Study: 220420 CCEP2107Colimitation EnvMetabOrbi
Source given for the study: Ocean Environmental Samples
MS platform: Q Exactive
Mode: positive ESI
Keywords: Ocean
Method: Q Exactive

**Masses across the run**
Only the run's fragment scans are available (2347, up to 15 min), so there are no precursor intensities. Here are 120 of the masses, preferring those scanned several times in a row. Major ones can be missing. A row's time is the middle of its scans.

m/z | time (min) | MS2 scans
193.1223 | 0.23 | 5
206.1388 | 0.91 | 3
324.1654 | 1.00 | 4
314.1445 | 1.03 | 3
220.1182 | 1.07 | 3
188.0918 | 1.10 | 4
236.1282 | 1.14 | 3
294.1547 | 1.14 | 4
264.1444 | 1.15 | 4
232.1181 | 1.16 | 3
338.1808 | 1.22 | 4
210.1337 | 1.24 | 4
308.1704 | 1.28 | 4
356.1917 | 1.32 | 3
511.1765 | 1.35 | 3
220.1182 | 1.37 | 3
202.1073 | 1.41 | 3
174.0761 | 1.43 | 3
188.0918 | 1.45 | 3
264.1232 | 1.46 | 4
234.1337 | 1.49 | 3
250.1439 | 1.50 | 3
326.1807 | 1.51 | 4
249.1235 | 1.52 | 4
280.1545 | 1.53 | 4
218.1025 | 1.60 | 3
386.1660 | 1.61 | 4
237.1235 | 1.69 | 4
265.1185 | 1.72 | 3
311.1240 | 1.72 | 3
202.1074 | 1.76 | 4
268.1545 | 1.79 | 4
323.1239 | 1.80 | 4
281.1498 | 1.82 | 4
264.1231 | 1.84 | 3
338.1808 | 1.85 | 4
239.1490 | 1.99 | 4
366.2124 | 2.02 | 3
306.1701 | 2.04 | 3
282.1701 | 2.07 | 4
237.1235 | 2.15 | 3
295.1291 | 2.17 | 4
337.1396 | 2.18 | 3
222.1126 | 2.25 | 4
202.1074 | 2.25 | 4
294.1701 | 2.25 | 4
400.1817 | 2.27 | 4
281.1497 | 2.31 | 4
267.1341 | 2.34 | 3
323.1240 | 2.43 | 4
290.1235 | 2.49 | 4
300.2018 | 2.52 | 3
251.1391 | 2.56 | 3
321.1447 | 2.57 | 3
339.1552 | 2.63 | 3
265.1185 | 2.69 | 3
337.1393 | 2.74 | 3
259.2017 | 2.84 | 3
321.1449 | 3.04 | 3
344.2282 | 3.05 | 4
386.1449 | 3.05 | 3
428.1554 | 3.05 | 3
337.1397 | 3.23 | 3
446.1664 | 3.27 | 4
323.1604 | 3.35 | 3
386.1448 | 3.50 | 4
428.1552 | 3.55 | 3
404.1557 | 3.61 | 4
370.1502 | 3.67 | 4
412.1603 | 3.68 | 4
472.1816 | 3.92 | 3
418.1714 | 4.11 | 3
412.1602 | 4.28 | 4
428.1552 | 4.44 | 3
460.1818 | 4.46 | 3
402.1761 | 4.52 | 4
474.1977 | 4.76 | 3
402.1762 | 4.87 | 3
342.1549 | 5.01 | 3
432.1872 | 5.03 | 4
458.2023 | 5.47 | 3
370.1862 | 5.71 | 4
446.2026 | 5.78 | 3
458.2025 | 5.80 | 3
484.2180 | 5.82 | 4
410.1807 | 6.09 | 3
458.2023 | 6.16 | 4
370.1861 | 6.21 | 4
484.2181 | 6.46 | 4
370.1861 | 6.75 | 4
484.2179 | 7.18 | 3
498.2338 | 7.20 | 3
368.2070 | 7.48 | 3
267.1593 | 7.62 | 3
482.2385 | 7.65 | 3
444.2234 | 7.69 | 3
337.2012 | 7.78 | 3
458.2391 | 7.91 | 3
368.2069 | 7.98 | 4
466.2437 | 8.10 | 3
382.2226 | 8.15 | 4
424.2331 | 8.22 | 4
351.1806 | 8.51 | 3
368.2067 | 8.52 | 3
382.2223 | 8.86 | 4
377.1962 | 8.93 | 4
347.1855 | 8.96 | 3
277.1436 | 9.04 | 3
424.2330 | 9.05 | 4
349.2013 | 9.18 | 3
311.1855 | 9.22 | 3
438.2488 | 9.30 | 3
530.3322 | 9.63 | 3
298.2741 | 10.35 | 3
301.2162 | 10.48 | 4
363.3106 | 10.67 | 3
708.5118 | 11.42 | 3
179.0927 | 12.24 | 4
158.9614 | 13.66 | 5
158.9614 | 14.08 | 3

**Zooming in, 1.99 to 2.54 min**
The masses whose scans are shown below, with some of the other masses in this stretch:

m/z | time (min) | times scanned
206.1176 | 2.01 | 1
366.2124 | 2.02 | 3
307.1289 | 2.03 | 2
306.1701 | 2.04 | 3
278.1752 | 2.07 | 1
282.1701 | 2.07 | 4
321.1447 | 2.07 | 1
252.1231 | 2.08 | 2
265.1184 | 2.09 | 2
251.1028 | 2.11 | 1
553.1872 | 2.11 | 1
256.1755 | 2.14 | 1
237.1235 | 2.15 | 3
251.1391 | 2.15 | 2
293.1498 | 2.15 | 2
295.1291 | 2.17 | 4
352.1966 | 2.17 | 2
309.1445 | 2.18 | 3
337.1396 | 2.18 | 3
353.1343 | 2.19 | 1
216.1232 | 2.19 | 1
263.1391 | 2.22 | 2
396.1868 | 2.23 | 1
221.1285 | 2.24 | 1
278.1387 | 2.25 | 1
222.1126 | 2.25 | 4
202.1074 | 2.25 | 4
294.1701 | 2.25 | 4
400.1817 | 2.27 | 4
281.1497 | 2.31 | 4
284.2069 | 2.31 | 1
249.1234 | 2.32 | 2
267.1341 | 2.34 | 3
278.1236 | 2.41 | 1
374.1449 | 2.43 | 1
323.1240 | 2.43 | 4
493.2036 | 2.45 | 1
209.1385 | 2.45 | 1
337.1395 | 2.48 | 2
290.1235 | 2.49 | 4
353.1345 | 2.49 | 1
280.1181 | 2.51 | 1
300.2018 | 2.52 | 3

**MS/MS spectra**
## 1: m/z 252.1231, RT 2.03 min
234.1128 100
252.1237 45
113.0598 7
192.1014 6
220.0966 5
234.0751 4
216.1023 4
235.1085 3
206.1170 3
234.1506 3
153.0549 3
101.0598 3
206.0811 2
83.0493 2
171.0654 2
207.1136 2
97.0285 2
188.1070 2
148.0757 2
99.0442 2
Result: The ion is C13H18NO4+. (p = 1.00).
Peak assignments: 113.0598 C6H9O2+; 192.1014 C11H14NO2+ loss of C2H4O2; 220.0966 C12H14NO3+ loss of CH4O; 234.1128 C13H16NO3+ loss of H2O; 252.1237 precursor

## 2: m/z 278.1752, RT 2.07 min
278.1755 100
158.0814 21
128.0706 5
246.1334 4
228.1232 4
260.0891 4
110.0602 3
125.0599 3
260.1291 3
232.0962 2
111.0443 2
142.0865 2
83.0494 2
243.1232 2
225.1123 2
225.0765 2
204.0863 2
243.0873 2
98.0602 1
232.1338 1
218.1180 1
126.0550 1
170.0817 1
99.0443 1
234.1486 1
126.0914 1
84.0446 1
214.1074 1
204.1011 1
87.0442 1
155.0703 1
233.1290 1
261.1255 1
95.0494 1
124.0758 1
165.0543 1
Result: The ion is C16H24NO3+. (p = 0.98).
Peak assignments: 83.0494 C5H7O+; 84.0446 C4H6NO+; 87.0442 C4H7O2+; 95.0494 C6H7O+; 98.0602 C5H8NO+; 99.0443 C5H7O2+; 110.0602 C6H8NO+; 111.0443 C6H7O2+; 124.0758 C7H10NO+; 125.0599 C7H9O2+; 126.0550 C6H8NO2+; 126.0914 C7H12NO+; 128.0706 C6H10NO2+; 142.0865 C7H12NO2+; 155.0703 C8H11O3+; 158.0814 C7H12NO3+; 165.0543 C9H9O3+; 170.0817 C8H12NO3+; 218.1180 C13H16NO2+ loss of C3H8O; 232.1338 C14H18NO2+ loss of C2H6O; 234.1486 C14H20NO2+ loss of C2H4O; 278.1755 precursor

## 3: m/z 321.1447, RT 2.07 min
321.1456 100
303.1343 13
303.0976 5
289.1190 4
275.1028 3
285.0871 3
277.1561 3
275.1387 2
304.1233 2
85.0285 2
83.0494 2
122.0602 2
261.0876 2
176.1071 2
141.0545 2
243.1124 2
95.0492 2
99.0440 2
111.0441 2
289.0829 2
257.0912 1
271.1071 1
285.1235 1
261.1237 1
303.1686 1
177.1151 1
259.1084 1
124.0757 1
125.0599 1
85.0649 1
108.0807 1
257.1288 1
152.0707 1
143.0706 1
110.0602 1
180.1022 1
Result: The ion is C16H21N2O5+. (p = 1.00).
Peak assignments: 83.0494 C5H7O+; 85.0285 C4H5O2+; 85.0649 C5H9O+; 95.0492 C6H7O+; 99.0440 C5H7O2+; 108.0807 C7H10N+; 110.0602 C6H8NO+; 111.0441 C6H7O2+; 122.0602 C7H8NO+; 124.0757 C7H10NO+; 125.0599 C7H9O2+; 141.0545 C7H9O3+; 143.0706 C7H11O3+; 152.0707 C8H10NO2+; 176.1071 C11H14NO+; 177.1151 C11H15NO+•; 180.1022 C10H14NO2+; 243.1124 C14H15N2O2+ loss of C2H6O3; 257.1288 C15H17N2O2+ loss of CH2O2 + H2O; 259.1084 C14H15N2O3+ loss of C2H6O2; 261.0876 C13H13N2O4+ loss of C3H8O; 261.1237 C14H17N2O3+ loss of C2H4O2; 271.1071 C15H15N2O3+; 275.1028 C14H15N2O4+ loss of C2H6O; 275.1387 C15H19N2O3+ loss of CH2O2; 285.1235 C16H17N2O3+ loss of 2 H2O; 289.1190 C15H17N2O4+ loss of CH4O; 303.1343 C16H19N2O4+ loss of H2O; 321.1456 precursor

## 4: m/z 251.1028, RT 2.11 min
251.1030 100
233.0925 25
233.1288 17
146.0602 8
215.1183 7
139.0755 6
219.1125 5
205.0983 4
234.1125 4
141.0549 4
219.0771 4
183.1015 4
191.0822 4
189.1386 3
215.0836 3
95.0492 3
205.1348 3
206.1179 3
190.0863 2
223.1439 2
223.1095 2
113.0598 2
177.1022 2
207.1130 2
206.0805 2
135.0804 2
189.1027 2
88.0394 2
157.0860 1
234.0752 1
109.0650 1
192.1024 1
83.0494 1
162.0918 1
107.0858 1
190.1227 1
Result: The ion is C12H15N2O4+. (p = 0.98).
Peak assignments: 83.0494 C5H7O+; 88.0394 C3H6NO2+; 95.0492 C6H7O+; 107.0858 C8H11+; 109.0650 C7H9O+; 113.0598 C6H9O2+; 135.0804 C9H11O+; 139.0755 C8H11O2+; 141.0549 C7H9O3+; 146.0602 C9H8NO+; 157.0860 C8H13O3+ loss of C4H2N2O; 162.0918 C10H12NO+ loss of C2H3NO3; 177.1022 C10H13N2O+ loss of C2H2O3; 183.1015 C10H15O3+ loss of C2N2O; 189.1027 C11H13N2O+ loss of CH2O3; 190.0863 C11H12NO2+ loss of CH3NO2; 191.0822 C10H11N2O2+ loss of C2H4O2; 192.1024 C11H14NO2+ loss of CHNO2; 205.0983 C11H13N2O2+ loss of CH2O2; 206.0805 C11H12NO3+ loss of CH3NO; 207.1130 C11H15N2O2+ loss of CO2; 219.0771 C11H11N2O3+ loss of CH4O; 233.0925 C12H13N2O3+ loss of H2O; 251.1030 precursor

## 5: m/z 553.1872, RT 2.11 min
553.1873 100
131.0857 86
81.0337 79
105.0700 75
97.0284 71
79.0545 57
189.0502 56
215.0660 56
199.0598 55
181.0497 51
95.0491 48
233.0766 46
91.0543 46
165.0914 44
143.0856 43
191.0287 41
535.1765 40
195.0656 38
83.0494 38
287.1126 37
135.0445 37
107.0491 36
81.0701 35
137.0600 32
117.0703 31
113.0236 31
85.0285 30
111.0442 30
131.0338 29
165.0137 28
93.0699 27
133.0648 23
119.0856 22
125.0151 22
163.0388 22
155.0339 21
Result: Neutral losses: H2O to 535.1765. Ranked ion formulas (unconfirmed): C21H33N2O15+ 0.74. Assuming C21H33N2O15+: fragment formulas: 535.1765 C21H31N2O14+, 287.1126 C13H19O7+, 233.0766 C8H13N2O6+, 215.0660 C8H11N2O5+, 199.0598 C9H11O5+, 195.0656 C10H11O4+, 189.0502 C6H9N2O5+, 181.0497 C9H9O4+, 165.0914 C10H13O2+, 165.0137 C3H5N2O6+, 163.0388 C9H7O3+, 155.0339 C7H7O4+, 143.0856 C11H11+, 137.0600 C8H9O2+, 135.0445 C8H7O2+, 133.0648 C9H9O+, 131.0857 C10H11+, 131.0338 C5H7O4+, 119.0856 C9H11+, 117.0703 C9H9+, 113.0236 C5H5O3+, 111.0442 C6H7O2+, 107.0491 C7H7O+, 105.0700 C8H9+, 97.0284 C5H5O2+, 95.0491 C6H7O+, 93.0699 C7H9+, 91.0543 C7H7+, 85.0285 C4H5O2+, 83.0494 C5H7O+, 81.0701 C6H9+, 81.0337 C5H5O+, 79.0545 C6H7+. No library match.

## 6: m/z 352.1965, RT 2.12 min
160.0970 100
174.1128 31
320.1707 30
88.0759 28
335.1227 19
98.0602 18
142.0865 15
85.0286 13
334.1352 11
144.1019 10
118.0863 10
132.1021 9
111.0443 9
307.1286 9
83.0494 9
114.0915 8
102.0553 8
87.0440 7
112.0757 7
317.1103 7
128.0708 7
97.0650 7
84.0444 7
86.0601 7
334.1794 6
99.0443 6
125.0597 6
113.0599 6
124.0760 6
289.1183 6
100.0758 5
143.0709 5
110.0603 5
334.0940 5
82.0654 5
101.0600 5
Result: Likely formula C15H29NO8 ([M+H]+, ion C15H30NO8+). (p = 0.97). Likely class: Organooxygen compounds.
Peak assignments: 82.0654 C5H8N+; 83.0494 C5H7O+; 84.0444 C4H6NO+; 85.0286 C4H5O2+; 86.0601 C4H8NO+; 87.0440 C4H7O2+; 88.0759 C4H10NO+; 97.0650 C6H9O+; 98.0602 C5H8NO+; 99.0443 C5H7O2+; 100.0758 C5H10NO+; 101.0600 C5H9O2+; 102.0553 C4H8NO2+; 110.0603 C6H8NO+; 111.0443 C6H7O2+; 112.0757 C6H10NO+; 113.0599 C6H9O2+; 114.0915 C6H12NO+; 118.0863 C5H12NO2+; 124.0760 C7H10NO+; 125.0597 C7H9O2+; 128.0708 C6H10NO2+; 132.1021 C6H14NO2+; 142.0865 C7H12NO2+; 143.0709 C7H11O3+; 144.1019 C7H14NO2+; 160.0970 C7H14NO3+; 174.1128 C8H16NO3+; 320.1707 C14H26NO7+ loss of CH4O

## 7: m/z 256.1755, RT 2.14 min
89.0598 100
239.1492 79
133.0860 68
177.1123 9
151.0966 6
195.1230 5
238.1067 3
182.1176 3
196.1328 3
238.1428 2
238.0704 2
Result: [M+NH4]+ of C10H22O6: pentaethylene glycol, OCCOCCOCCOCCOCCO. (p = 0.91).
Candidates for C10H22O6 [M+NH4]+, with the chance of each: pentaethylene glycol, OCCOCCOCCOCCOCCO 0.91; not listed 0.09
Peak assignments: 89.0598 C4H9O2+ (piece *CCOCCO); 133.0860 C6H13O3+ (piece *CCOCCOCCO); 151.0966 C6H15O4+ (piece *OCCOCCOCCO); 177.1123 C8H17O4+ (piece *CCOCCOCCOCCO); 195.1230 C8H19O5+ (piece *OCCOCCOCCOCCO); 239.1492 C10H23O6+ loss of NH3

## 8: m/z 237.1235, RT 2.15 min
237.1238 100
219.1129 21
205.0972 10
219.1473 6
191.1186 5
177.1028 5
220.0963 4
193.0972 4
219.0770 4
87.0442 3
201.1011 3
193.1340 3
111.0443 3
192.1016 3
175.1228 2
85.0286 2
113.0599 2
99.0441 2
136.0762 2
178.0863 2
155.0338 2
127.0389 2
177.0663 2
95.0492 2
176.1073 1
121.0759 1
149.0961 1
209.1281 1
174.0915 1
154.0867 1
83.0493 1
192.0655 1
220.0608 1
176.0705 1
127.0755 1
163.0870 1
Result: The ion is C12H17N2O3+. (p = 1.00).
Peak assignments: 83.0493 C5H7O+; 85.0286 C4H5O2+; 87.0442 C4H7O2+; 95.0492 C6H7O+; 99.0441 C5H7O2+; 111.0443 C6H7O2+; 113.0599 C6H9O2+; 121.0759 C7H9N2+; 127.0389 C6H7O3+; 127.0755 C7H11O2+; 136.0762 C8H10NO+; 149.0961 C10H13O+ loss of C2H4N2O2; 154.0867 C8H12NO2+ loss of C4H5NO; 163.0870 C9H11N2O+ loss of C3H6O2; 174.0915 C11H12NO+ loss of CH5NO2; 175.1228 C11H15N2+ loss of CH2O3; 176.0705 C10H10NO2+ loss of C2H7NO; 176.1073 C11H14NO+ loss of CH3NO2; 177.0663 C9H9N2O2+ loss of C3H8O; 177.1028 C10H13N2O+ loss of C2H4O2; 178.0863 C10H12NO2+ loss of C2H5NO; 191.1186 C11H15N2O+ loss of CH2O2; 192.0655 C10H10NO3+ loss of C2H7N; 192.1016 C11H14NO2+ loss of CH3NO; 193.0972 C10H13N2O2+ loss of C2H4O; 193.1340 C11H17N2O+ loss of CO2; 205.0972 C11H13N2O2+ loss of CH4O; 209.1281 C11H17N2O2+ loss of CO; 219.1129 C12H15N2O2+ loss of H2O; 220.0963 C12H14NO3+ loss of NH3; 237.1238 precursor

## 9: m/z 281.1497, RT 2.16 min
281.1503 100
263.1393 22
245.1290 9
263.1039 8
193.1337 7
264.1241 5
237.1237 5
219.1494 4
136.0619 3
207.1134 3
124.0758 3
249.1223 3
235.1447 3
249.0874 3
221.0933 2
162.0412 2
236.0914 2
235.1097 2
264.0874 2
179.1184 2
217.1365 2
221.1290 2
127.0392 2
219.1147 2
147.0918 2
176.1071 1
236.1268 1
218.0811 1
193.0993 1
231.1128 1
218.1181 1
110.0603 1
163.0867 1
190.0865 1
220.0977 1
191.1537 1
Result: The ion is C14H21N2O4+. (p = 0.97).
Peak assignments: 110.0603 C6H8NO+; 124.0758 C7H10NO+; 127.0392 C6H7O3+; 147.0918 C9H11N2+; 163.0867 C9H11N2O+; 176.1071 C11H14NO+; 179.1184 C10H15N2O+; 190.0865 C11H12NO2+ loss of C3H9NO2; 191.1537 C12H19N2+ loss of C2H2O4; 193.1337 C11H17N2O+ loss of C3H4O3; 207.1134 C11H15N2O2+ loss of C3H6O2; 218.0811 C12H12NO3+; 218.1181 C13H16NO2+ loss of CH5NO2; 219.1494 C13H19N2O+ loss of CH2O3; 220.0977 C12H14NO3+ loss of C2H7NO; 221.0933 C11H13N2O3+ loss of C3H8O; 221.1290 C12H17N2O2+ loss of C2H4O2; 231.1128 C13H15N2O2+; 235.1447 C13H19N2O2+ loss of CH2O2; 236.0914 C12H14NO4+ loss of C2H7N; 237.1237 C12H17N2O3+ loss of C2H4O; 245.1290 C14H17N2O2+ loss of 2 H2O; 263.1393 C14H19N2O3+ loss of H2O; 264.1241 C14H18NO4+ loss of NH3; 281.1503 precursor

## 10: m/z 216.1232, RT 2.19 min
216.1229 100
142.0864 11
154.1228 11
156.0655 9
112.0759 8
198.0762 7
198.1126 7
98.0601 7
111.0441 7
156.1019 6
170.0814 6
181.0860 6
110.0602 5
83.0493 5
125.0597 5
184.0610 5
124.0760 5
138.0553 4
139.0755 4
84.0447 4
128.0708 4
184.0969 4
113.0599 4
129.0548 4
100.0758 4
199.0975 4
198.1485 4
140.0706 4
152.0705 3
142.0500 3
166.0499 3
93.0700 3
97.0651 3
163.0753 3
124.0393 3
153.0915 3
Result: The ion is C10H18NO4+. (p = 1.00).
Peak assignments: 83.0493 C5H7O+; 84.0447 C4H6NO+; 93.0700 C7H9+; 97.0651 C6H9O+; 98.0601 C5H8NO+; 100.0758 C5H10NO+; 110.0602 C6H8NO+; 111.0441 C6H7O2+; 112.0759 C6H10NO+; 113.0599 C6H9O2+; 124.0760 C7H10NO+ loss of C3H8O3; 125.0597 C7H9O2+ loss of C3H9NO2; 128.0708 C6H10NO2+ loss of C4H8O2; 129.0548 C6H9O3+ loss of C4H9NO; 138.0553 C7H8NO2+; 139.0755 C8H11O2+ loss of C2H7NO2; 140.0706 C7H10NO2+ loss of C3H8O2; 142.0500 C6H8NO3+ loss of C4H10O; 142.0864 C7H12NO2+ loss of C3H6O2; 152.0705 C8H10NO2+; 153.0915 C9H13O2+ loss of CH5NO2; 154.1228 C9H16NO+ loss of CH2O3; 156.0655 C7H10NO3+ loss of C3H8O; 156.1019 C8H14NO2+ loss of C2H4O2; 163.0753 C10H11O2+ loss of 2 H2O + NH3; 170.0814 C8H12NO3+ loss of C2H6O; 181.0860 C10H13O3+ loss of H2O + NH3; 184.0969 C9H14NO3+ loss of CH4O; 198.1126 C10H16NO3+ loss of H2O; 199.0975 C10H15O4+ loss of NH3; 216.1229 precursor

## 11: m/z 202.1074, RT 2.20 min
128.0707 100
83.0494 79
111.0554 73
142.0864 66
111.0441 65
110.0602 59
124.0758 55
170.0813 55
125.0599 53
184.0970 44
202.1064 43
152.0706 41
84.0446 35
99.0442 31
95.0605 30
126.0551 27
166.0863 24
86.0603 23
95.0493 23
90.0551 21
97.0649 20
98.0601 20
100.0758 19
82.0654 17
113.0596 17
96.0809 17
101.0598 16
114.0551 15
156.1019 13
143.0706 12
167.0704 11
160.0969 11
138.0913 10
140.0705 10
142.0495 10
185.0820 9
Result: The ion is C9H16NO4+. (p = 1.00).
Peak assignments: 82.0654 C5H8N+; 83.0494 C5H7O+; 84.0446 C4H6NO+; 86.0603 C4H8NO+; 90.0551 C3H8NO2+; 95.0493 C6H7O+; 96.0809 C6H10N+; 97.0649 C6H9O+; 98.0601 C5H8NO+; 99.0442 C5H7O2+; 100.0758 C5H10NO+; 101.0598 C5H9O2+; 110.0602 C6H8NO+ loss of C3H8O3; 111.0441 C6H7O2+ loss of C3H9NO2; 114.0551 C5H8NO2+ loss of C4H8O2; 124.0758 C7H10NO+ loss of C2H6O3; 125.0599 C7H9O2+ loss of C2H7NO2; 126.0551 C6H8NO2+ loss of C3H8O2; 128.0707 C6H10NO2+ loss of C3H6O2; 138.0913 C8H12NO+ loss of CH2O2 + H2O; 140.0705 C7H10NO2+ loss of C2H6O2; 142.0495 C6H8NO3+ loss of C3H8O; 142.0864 C7H12NO2+ loss of C2H4O2; 143.0706 C7H11O3+ loss of C2H5NO; 152.0706 C8H10NO2+; 156.1019 C8H14NO2+ loss of CH2O2; 160.0969 C7H14NO3+ loss of C2H2O; 166.0863 C9H12NO2+ loss of 2 H2O; 167.0704 C9H11O3+ loss of H2O + NH3; 170.0813 C8H12NO3+ loss of CH4O; 184.0970 C9H14NO3+ loss of H2O; 185.0820 C9H13O4+ loss of NH3; 202.1064 precursor

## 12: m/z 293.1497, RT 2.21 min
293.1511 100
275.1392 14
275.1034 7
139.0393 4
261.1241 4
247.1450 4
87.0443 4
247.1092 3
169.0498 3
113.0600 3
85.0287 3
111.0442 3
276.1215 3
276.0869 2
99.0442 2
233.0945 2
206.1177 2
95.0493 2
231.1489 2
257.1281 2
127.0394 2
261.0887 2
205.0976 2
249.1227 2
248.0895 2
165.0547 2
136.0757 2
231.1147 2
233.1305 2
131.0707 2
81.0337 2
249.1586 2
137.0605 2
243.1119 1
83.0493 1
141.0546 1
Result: The ion is C15H21N2O4+. (p = 0.97).
Peak assignments: 81.0337 C5H5O+; 83.0493 C5H7O+; 85.0287 C4H5O2+; 87.0443 C4H7O2+; 95.0493 C6H7O+; 99.0442 C5H7O2+; 111.0442 C6H7O2+; 113.0600 C6H9O2+; 127.0394 C6H7O3+; 131.0707 C6H11O3+; 136.0757 C8H10NO+; 137.0605 C8H9O2+; 139.0393 C7H7O3+; 141.0546 C7H9O3+; 165.0547 C9H9O3+; 169.0498 C8H9O4+; 205.0976 C11H13N2O2+ loss of C4H8O2; 206.1177 C12H16NO2+ loss of C3H5NO2; 231.1489 C14H19N2O+ loss of CH2O3; 247.1450 C14H19N2O2+ loss of CH2O2; 249.1227 C13H17N2O3+ loss of C2H4O; 257.1281 C15H17N2O2+ loss of 2 H2O; 261.1241 C14H17N2O3+ loss of CH4O; 275.1392 C15H19N2O3+ loss of H2O; 293.1511 precursor

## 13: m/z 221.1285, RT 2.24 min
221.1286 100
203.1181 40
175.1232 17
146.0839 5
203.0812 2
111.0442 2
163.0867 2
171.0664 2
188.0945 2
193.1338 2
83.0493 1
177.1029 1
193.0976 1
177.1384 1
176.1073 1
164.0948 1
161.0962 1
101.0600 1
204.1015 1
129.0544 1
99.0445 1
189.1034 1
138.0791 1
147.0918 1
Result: The ion is C12H17N2O2+. (p = 1.00).
Peak assignments: 111.0442 C6H7O2+; 146.0839 C9H10N2+•; 163.0867 C9H11N2O+ loss of C3H6O; 175.1232 C11H15N2+ loss of CH2O2; 193.1338 C11H17N2O+ loss of CO; 203.1181 C12H15N2O+ loss of H2O; 221.1286 precursor

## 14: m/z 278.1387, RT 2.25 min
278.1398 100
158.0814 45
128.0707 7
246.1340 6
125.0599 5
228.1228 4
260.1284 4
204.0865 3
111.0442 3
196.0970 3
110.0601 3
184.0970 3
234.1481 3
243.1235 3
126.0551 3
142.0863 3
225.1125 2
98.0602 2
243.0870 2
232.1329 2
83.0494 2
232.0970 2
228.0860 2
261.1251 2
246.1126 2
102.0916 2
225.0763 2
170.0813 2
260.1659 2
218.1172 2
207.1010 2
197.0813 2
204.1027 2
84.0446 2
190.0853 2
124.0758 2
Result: The ion is C15H20NO4+. (p = 0.99).
Peak assignments: 83.0494 C5H7O+; 98.0602 C5H8NO+; 102.0916 C5H12NO+; 110.0601 C6H8NO+; 111.0442 C6H7O2+; 125.0599 C7H9O2+; 126.0551 C6H8NO2+; 128.0707 C6H10NO2+; 142.0863 C7H12NO2+; 158.0814 C7H12NO3+; 170.0813 C8H12NO3+; 184.0970 C9H14NO3+ loss of C6H6O; 196.0970 C10H14NO3+ loss of C5H6O; 218.1172 C13H16NO2+ loss of C2H4O2; 225.1125 C12H17O4+ loss of C3H3N; 228.1228 C11H18NO4+ loss of C4H2; 232.0970 C13H14NO3+ loss of C2H6O; 232.1329 C14H18NO2+ loss of CH2O2; 234.1481 C14H20NO2+ loss of CO2; 246.1126 C14H16NO3+ loss of CH4O; 260.1284 C15H18NO3+ loss of H2O; 278.1398 precursor

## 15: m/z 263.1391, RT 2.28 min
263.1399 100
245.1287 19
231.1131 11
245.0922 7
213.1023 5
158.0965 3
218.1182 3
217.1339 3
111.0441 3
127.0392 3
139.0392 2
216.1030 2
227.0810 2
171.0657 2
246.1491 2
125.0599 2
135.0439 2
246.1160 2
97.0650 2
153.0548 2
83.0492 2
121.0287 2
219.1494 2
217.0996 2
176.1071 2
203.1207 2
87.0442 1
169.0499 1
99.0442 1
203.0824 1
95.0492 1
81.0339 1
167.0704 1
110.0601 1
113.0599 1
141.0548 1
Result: The ion is C14H19N2O3+. (p = 1.00).
Peak assignments: 81.0339 C5H5O+; 83.0492 C5H7O+; 87.0442 C4H7O2+; 95.0492 C6H7O+; 97.0650 C6H9O+; 99.0442 C5H7O2+; 110.0601 C6H8NO+; 111.0441 C6H7O2+; 113.0599 C6H9O2+; 121.0287 C7H5O2+; 125.0599 C7H9O2+; 127.0392 C6H7O3+; 135.0439 C8H7O2+; 139.0392 C7H7O3+; 141.0548 C7H9O3+; 153.0548 C8H9O3+; 158.0965 C11H12N+; 167.0704 C9H11O3+ loss of C5H8N2; 176.1071 C11H14NO+ loss of C3H5NO2; 203.0824 C11H11N2O2+ loss of C3H8O; 213.1023 C13H13N2O+; 216.1030 C13H14NO2+ loss of CH5NO; 217.1339 C13H17N2O+ loss of CH2O2; 218.1182 C13H16NO2+ loss of CH3NO; 219.1494 C13H19N2O+ loss of CO2; 231.1131 C13H15N2O2+ loss of CH4O; 245.1287 C14H17N2O2+ loss of H2O; 263.1399 precursor

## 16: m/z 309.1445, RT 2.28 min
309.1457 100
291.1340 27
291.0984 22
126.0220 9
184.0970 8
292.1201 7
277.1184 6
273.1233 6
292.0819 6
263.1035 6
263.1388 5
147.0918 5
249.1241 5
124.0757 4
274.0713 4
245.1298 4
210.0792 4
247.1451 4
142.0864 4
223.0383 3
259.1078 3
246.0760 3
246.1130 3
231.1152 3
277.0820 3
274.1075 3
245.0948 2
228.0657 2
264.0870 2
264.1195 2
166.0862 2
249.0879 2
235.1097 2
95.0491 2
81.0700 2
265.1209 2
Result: The ion is C15H21N2O5+. (p = 0.98).
Peak assignments: 81.0700 C6H9+; 95.0491 C6H7O+; 124.0757 C7H10NO+; 142.0864 C7H12NO2+; 147.0918 C9H11N2+; 166.0862 C9H12NO2+; 184.0970 C9H14NO3+; 210.0792 C13H10N2O+•; 228.0657 C13H10NO3+; 246.0760 C13H12NO4+; 246.1130 C14H16NO3+ loss of CH5NO2; 247.1451 C14H19N2O2+ loss of CH2O3; 249.0879 C12H13N2O4+ loss of C3H8O; 249.1241 C13H17N2O3+ loss of C2H4O2; 259.1078 C14H15N2O3+; 263.1035 C13H15N2O4+ loss of C2H6O; 263.1388 C14H19N2O3+ loss of CH2O2; 264.0870 C13H14NO5+ loss of C2H7N; 273.1233 C15H17N2O3+ loss of 2 H2O; 274.1075 C15H16NO4+ loss of H2O + NH3; 277.1184 C14H17N2O4+ loss of CH4O; 291.1340 C15H19N2O4+ loss of H2O; 309.1457 precursor

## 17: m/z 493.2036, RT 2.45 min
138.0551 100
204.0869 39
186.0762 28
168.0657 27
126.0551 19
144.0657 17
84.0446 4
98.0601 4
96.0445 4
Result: The ion is C20H33N2O12+. (p = 1.00).
Peak assignments: 84.0446 C4H6NO+; 98.0601 C5H8NO+; 126.0551 C6H8NO2+; 138.0551 C7H8NO2+; 144.0657 C6H10NO3+; 168.0657 C8H10NO3+; 186.0762 C8H12NO4+; 204.0869 C8H14NO5+

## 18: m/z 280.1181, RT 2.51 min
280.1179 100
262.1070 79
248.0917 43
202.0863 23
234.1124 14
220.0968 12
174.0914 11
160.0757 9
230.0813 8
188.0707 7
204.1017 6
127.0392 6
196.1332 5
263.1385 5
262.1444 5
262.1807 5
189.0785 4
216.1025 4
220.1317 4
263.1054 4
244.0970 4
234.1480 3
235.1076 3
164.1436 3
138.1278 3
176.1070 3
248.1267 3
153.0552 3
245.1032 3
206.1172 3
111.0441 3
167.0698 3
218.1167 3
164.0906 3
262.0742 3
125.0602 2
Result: The ion is C14H18NO5+. (p = 1.00).
Peak assignments: 127.0392 C6H7O3+; 160.0757 C10H10NO+; 164.1436 C11H18N+; 174.0914 C11H12NO+; 188.0707 C11H10NO2+ loss of C3H8O3; 196.1332 C11H18NO2+ loss of C3O3; 202.0863 C12H12NO2+ loss of C2H6O3; 204.1017 C12H14NO2+ loss of C2H4O3; 216.1025 C13H14NO2+ loss of CH2O2 + H2O; 220.0968 C12H14NO3+ loss of C2H4O2; 230.0813 C13H12NO3+; 234.1124 C13H16NO3+ loss of CH2O2; 244.0970 C14H14NO3+ loss of 2 H2O; 248.0917 C13H14NO4+ loss of CH4O; 262.1070 C14H16NO4+ loss of H2O; 280.1179 precursor

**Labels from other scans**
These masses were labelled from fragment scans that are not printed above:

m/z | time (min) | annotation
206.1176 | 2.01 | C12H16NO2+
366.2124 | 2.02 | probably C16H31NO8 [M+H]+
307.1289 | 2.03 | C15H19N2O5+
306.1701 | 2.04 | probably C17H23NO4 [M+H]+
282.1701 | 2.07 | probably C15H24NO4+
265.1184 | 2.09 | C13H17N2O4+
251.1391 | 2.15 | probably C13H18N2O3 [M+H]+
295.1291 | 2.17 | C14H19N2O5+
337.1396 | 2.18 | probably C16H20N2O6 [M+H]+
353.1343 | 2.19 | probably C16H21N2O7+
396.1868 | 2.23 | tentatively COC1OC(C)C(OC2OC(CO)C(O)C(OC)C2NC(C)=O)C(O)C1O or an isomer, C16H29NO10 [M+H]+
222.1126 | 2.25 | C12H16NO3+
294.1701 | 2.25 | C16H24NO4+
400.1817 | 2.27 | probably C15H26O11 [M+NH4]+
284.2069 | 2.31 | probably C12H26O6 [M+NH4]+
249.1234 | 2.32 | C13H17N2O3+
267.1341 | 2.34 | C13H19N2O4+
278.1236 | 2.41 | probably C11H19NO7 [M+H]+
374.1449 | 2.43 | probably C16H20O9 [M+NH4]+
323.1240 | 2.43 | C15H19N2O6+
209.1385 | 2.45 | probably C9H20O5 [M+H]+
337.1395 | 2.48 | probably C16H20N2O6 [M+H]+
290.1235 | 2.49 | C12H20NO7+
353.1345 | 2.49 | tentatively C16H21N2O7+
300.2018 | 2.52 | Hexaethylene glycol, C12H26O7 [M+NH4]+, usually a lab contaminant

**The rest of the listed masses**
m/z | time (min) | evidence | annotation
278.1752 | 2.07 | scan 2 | C16H24NO3+
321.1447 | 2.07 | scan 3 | C16H21N2O5+
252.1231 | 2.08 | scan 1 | C13H18NO4+
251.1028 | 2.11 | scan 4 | C12H15N2O4+
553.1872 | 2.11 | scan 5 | not assigned
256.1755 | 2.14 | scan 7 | pentaethylene glycol, C10H22O6 [M+NH4]+, usually a lab contaminant
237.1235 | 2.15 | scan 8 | C12H17N2O3+
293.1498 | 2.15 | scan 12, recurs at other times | C15H21N2O4+ (perhaps background, or a peak's tail)
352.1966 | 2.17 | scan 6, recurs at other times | probably C15H29NO8 [M+H]+ (perhaps background, or a peak's tail)
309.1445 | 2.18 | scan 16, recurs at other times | C15H21N2O5+ (perhaps background, or a peak's tail)
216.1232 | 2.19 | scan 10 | C10H18NO4+
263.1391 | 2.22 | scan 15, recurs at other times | C14H19N2O3+ (perhaps background, or a peak's tail)
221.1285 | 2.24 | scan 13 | C12H17N2O2+
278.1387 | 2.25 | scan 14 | C15H20NO4+
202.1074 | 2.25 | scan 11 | C9H16NO4+
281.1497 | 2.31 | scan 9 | C14H21N2O4+
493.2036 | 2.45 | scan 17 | C20H33N2O12+
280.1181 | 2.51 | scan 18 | C14H18NO5+